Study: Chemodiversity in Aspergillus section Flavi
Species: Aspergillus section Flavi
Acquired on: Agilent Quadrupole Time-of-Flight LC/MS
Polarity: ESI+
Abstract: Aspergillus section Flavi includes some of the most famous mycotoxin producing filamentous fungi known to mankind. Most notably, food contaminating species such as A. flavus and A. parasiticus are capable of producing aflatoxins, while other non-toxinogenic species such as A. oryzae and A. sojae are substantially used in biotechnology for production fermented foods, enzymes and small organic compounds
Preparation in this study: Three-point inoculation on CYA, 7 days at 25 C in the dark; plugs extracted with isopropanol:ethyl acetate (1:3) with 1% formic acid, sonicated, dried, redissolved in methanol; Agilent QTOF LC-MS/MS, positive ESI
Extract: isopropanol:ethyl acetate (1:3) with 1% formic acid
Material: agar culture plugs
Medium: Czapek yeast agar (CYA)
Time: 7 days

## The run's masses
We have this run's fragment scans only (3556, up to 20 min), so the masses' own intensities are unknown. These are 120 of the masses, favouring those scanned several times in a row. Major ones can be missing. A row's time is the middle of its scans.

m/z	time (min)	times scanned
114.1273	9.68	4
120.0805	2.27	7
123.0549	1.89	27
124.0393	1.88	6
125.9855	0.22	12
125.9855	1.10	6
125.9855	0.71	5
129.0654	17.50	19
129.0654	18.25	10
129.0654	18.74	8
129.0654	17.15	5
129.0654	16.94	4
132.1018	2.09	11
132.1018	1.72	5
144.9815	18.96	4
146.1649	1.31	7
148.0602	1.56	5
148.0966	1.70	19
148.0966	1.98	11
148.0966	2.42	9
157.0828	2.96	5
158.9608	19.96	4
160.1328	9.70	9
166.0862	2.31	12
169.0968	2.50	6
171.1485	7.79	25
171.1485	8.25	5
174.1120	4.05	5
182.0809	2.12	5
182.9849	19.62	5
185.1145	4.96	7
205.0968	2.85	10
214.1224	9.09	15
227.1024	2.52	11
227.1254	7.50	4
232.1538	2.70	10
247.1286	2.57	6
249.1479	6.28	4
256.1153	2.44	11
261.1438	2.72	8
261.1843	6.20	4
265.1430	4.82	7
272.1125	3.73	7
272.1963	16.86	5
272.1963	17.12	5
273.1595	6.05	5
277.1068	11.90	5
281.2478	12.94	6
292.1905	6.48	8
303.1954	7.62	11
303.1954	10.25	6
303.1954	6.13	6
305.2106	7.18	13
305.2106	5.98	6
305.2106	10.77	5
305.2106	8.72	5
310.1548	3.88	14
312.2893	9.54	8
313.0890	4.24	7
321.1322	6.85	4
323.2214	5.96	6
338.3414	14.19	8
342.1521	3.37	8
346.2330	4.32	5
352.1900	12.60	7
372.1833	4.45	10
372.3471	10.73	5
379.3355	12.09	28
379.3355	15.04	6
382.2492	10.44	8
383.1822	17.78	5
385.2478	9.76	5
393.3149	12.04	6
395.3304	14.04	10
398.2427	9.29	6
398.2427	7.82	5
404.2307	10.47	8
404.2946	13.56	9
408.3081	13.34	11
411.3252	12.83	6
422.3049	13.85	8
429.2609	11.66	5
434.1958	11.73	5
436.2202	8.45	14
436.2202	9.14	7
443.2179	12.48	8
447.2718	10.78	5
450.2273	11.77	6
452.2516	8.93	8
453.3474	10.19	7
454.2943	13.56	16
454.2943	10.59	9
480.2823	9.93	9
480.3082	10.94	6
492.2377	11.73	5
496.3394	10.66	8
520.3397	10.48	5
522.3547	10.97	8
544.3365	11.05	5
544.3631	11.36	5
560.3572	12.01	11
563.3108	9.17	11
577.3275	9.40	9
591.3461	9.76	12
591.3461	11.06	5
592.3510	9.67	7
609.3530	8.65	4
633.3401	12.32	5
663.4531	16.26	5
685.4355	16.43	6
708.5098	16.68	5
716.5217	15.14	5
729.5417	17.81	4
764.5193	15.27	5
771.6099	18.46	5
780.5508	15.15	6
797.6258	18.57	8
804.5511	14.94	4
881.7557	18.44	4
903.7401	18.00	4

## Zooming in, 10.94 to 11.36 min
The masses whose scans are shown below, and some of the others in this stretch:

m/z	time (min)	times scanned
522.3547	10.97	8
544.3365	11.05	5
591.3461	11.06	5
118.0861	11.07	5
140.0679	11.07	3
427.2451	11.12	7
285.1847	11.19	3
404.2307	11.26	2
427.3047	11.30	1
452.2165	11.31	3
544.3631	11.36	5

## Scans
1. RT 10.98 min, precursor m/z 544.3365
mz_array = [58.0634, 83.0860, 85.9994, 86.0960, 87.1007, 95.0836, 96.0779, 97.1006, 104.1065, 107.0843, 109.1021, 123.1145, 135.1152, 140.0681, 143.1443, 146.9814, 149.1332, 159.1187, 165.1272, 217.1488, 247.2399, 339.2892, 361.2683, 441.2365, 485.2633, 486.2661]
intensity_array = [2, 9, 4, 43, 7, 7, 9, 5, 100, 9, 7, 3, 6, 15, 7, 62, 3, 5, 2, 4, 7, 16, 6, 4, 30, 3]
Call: [M+Na]+ of C26H52NO7P. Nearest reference: LPC 18:1; the fit is partial.
Peak formulas, by exact mass:
- 83.0860 C6H11+
- 86.0960 C5H12N+
- 97.1006 C7H13+
- 104.1065 C5H14NO+
- 146.9814 C2H5NaO4P+
- 339.2892 C21H39O3+
- 441.2365 C21H39NaO6P+
- 485.2633 C23H43NaO7P+ (C3H9N lost)

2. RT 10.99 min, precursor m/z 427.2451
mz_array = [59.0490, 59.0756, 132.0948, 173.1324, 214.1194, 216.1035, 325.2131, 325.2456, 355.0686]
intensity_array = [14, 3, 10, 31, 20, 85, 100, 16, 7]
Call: Ion formula probably C24H36NaO5+. Confidence 0.65.
Peak formulas, by exact mass:
- 59.0490 C3H7O+
- 173.1324 C13H17+
- 325.2131 C20H30NaO2+

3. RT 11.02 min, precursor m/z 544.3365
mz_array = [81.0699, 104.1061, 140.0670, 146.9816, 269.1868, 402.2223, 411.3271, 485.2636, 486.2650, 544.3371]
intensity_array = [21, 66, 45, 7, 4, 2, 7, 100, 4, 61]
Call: Likely formula C26H52NO7P ([M+Na]+, ion C26H52NNaO7P+). Confidence 0.95.
Peak formulas, by exact mass:
- 81.0699 C6H9+
- 104.1061 C5H14NO+
- 140.0670 C5H11NNaO2+
- 146.9816 C2H5NaO4P+
- 485.2636 C23H43NaO7P+ (C3H9N lost)
- 544.3371 C26H52NNaO7P+ precursor

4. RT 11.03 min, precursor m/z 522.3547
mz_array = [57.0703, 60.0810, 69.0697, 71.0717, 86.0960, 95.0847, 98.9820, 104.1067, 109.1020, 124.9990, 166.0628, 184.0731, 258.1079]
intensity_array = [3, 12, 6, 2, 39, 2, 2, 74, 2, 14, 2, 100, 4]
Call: Appears at about the same time as scan 1, and the two masses fit one molecule, C26H52NO7P, as [M+Na]+ there and [M+H]+ here. Fragments are those of a lysophosphatidylcholine. Mass fits LPC 18:1, C26H52NO7P, as [M+H]+. Double-bond position and branching are not determined.
Peak formulas, by exact mass:
- 60.0810 C3H10N+
- 69.0697 C5H9+
- 86.0960 C5H12N+
- 104.1067 C5H14NO+
- 124.9990 C2H6O4P+
- 184.0731 C5H15NO4P+

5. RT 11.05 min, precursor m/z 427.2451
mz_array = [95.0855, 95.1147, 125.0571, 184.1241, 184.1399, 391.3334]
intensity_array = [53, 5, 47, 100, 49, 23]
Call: Ion formula probably C24H36NaO5+. This scan alone may not settle the call. Confidence 0.77.
Peak formulas, by exact mass:
- 95.0855 C7H11+
- 125.0571 C5H10NaO2+
- 184.1241 C14H16+•

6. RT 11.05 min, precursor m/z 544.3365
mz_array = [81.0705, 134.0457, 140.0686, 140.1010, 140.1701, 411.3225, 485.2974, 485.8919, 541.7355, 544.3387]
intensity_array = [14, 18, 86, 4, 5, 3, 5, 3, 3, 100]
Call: Comes out with scan 4, and together they fit one molecule, C26H52NO7P, as [M+H]+ there and [M+Na]+ here. That would make the ion C26H52NNaO7P+.
Peak formulas, by exact mass:
- 81.0705 C6H9+
- 140.0686 C5H11NNaO2+
- 485.2974 C24H47NaO6P+ (C2H5NO lost)
- 544.3387 C26H52NNaO7P+ precursor

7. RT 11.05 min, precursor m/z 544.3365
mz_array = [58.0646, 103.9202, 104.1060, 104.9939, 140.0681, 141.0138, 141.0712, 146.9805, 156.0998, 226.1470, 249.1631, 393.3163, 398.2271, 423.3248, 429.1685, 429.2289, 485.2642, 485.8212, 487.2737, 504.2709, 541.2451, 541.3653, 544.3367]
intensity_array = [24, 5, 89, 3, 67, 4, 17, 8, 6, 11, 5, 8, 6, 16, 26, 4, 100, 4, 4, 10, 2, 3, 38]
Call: Elutes with scan 4, and the two masses fit one molecule, C26H52NO7P, as [M+H]+ there and [M+Na]+ here. The ion is then C26H52NNaO7P+.
Peak formulas, by exact mass:
- 58.0646 C3H8N+
- 104.1060 C5H14NO+
- 140.0681 C5H11NNaO2+
- 146.9805 C2H5NaO4P+
- 156.0998 C6H15NNaO2+
- 249.1631 C19H21+
- 485.2642 C23H43NaO7P+ (C3H9N lost)
- 544.3367 C26H52NNaO7P+ precursor

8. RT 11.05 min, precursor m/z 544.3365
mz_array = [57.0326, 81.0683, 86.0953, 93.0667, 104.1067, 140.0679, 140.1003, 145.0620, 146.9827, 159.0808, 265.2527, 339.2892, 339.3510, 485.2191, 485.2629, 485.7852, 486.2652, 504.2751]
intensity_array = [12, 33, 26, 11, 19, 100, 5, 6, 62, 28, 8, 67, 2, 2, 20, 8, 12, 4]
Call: Comes out with scan 4, and together they fit one molecule, C26H52NO7P, as [M+H]+ there and [M+Na]+ here. The ion is then C26H52NNaO7P+.
Peak formulas, by exact mass:
- 57.0326 C3H5O+
- 86.0953 C5H12N+
- 104.1067 C5H14NO+
- 140.0679 C5H11NNaO2+
- 159.0808 C11H11O+
- 265.2527 C18H33O+
- 339.2892 C21H39O3+
- 485.2629 C23H43NaO7P+ (C3H9N lost)

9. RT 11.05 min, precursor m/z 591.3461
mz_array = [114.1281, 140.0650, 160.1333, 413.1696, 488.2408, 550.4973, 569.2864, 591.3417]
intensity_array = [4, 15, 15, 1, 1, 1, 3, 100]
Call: Small ions: 160.1333 C8H18NO2+. Tentative formulas, best first: C32H51N2O6S+ 0.08. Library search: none.

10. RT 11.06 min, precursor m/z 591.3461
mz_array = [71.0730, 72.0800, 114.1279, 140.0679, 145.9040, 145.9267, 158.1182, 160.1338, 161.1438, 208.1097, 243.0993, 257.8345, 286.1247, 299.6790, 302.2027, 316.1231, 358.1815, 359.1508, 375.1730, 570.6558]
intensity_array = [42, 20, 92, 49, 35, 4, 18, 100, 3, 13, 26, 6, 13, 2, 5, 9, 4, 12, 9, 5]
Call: Small ions: 114.1279 C7H16N+, 72.0800 C4H10N+. No confident formula. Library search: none.

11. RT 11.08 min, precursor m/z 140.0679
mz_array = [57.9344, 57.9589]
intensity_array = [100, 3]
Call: Ion formula probably C5H11NNaO2+. This scan alone may not settle the call. Much of the strong signal is not assigned to this ion.

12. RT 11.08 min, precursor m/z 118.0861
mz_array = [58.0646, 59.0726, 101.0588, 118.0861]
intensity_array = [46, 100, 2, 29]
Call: Ion formula C5H12NO2+; adduct and structure open. Confidence 1.00.
Peak formulas, by exact mass:
- 58.0646 C3H8N+ (C2H4O2 lost)
- 118.0861 C5H12NO2+ precursor

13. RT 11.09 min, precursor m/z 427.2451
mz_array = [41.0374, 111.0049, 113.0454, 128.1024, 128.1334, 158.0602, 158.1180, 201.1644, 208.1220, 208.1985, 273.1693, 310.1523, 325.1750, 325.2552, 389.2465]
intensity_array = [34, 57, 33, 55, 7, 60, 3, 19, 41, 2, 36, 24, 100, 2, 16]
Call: Ion formula probably C24H36NaO5+. This scan alone may not settle the call.

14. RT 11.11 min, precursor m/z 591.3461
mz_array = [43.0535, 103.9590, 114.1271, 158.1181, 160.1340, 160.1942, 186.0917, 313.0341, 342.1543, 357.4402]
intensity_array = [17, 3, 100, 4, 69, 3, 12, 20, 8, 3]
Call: Small ions: 114.1271 C7H16N+, 43.0535 C3H7+. No confident formula. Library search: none.

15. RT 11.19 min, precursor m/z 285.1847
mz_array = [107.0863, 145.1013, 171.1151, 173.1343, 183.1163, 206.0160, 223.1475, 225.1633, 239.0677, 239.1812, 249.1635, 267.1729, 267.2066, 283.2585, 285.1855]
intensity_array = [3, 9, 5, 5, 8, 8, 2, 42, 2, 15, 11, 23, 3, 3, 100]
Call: Ion formula C19H25O2+; adduct and structure open. Confidence 0.99.
Candidates for C19H24O2 [M+H]+, with the chance of each:
- CC12CCC(O)=CC1=CCC1C2=CCC2(C)C(=O)CCC12: 10%
- CC12CCC3C(=CC=C4CC(=O)CCC43C)C1CCC2=O: 6%
- other: 84%
Peak formulas, by exact mass:
- 145.1013 C11H13+
- 183.1163 C14H15+
- 223.1475 C17H19+ (C2H6O2 lost)
- 225.1633 C17H21+ (C2H4O2 lost)
- 249.1635 C19H21+ (2 H2O lost)
- 267.1729 C19H23O+ (H2O lost)
- 285.1855 C19H25O2+ precursor

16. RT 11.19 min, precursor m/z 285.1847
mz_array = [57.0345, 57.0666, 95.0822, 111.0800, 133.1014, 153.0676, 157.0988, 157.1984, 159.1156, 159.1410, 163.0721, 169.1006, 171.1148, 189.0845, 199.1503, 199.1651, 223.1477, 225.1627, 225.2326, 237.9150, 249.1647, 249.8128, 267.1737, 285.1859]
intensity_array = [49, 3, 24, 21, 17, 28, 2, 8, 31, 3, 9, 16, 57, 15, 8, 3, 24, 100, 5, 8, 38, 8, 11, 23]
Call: Ion formula C19H25O2+; adduct and structure open. Confidence 0.95.
Candidates for C19H28O4 [M+H-2H2O]+, with the chance of each:
- Monacolin J, CC1C=C2C=CC(C)C(CCC3CC(O)CC(=O)O3)C2C(O)C1: 29%
- other: 71%
Peak formulas, by exact mass:
- 111.0800 C7H11O+
- 133.1014 C10H13+
- 159.1156 C12H15+
- 169.1006 C13H13+
- 223.1477 C17H19+ (C2H6O2 lost)
- 225.1627 C17H21+ (C2H4O2 lost)
- 267.1737 C19H23O+ (H2O lost)
- 285.1859 C19H25O2+ precursor

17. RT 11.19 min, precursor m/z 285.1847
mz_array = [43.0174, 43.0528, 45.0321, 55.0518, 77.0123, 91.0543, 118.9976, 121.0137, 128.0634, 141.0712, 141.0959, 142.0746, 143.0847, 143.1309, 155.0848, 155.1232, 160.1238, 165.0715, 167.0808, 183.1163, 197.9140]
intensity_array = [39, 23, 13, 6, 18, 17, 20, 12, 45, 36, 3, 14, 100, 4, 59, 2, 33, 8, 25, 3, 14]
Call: Ion formula C19H25O2+; adduct and structure open. Confidence 0.94.
Peak formulas, by exact mass:
- 43.0174 C2H3O+
- 91.0543 C7H7+
- 143.0847 C11H11+
- 155.0848 C12H11+
- 160.1238 C12H16+•

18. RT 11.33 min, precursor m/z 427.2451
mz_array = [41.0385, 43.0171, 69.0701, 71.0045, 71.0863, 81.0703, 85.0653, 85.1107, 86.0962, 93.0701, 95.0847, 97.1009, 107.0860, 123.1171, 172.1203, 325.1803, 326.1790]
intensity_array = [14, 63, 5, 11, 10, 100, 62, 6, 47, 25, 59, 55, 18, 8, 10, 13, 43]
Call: Small ions: 123.1171 C9H15+, 97.1009 C7H13+, 95.0847 C7H11+, 93.0701 C7H9+, 86.0962 C5H12N+, 81.0703 C6H9+, 69.0701 C5H9+, 41.0385 C3H5+. Often a marker: 86.0962 (leucine or isoleucine immonium); isomers are possible. No confident formula. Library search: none.

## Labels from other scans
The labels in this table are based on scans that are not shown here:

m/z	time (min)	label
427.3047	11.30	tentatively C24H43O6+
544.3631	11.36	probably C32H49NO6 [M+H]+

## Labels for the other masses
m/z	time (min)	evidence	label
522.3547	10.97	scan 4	LPC 18:1, C26H52NO7P [M+H]+
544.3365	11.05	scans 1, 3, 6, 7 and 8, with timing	probably [M+Na]+ of the molecule that gives 522.3547 (LPC 18:1)
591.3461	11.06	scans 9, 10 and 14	unknown
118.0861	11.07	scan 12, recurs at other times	C5H12NO2+ (perhaps background, or a peak's tail)
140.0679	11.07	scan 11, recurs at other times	tentatively C5H11NNaO2+ (the spectrum may be mixed) (perhaps background, or a peak's tail)
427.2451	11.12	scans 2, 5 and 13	tentatively C24H36NaO5+
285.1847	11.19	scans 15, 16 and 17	C19H25O2+
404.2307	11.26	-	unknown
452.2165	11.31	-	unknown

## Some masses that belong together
- At 10.97 min, 2 masses probably come from one molecule, LPC 18:1 (C26H52NO7P): 522.3547 [M+H]+ and 544.3365 [M+Na]+.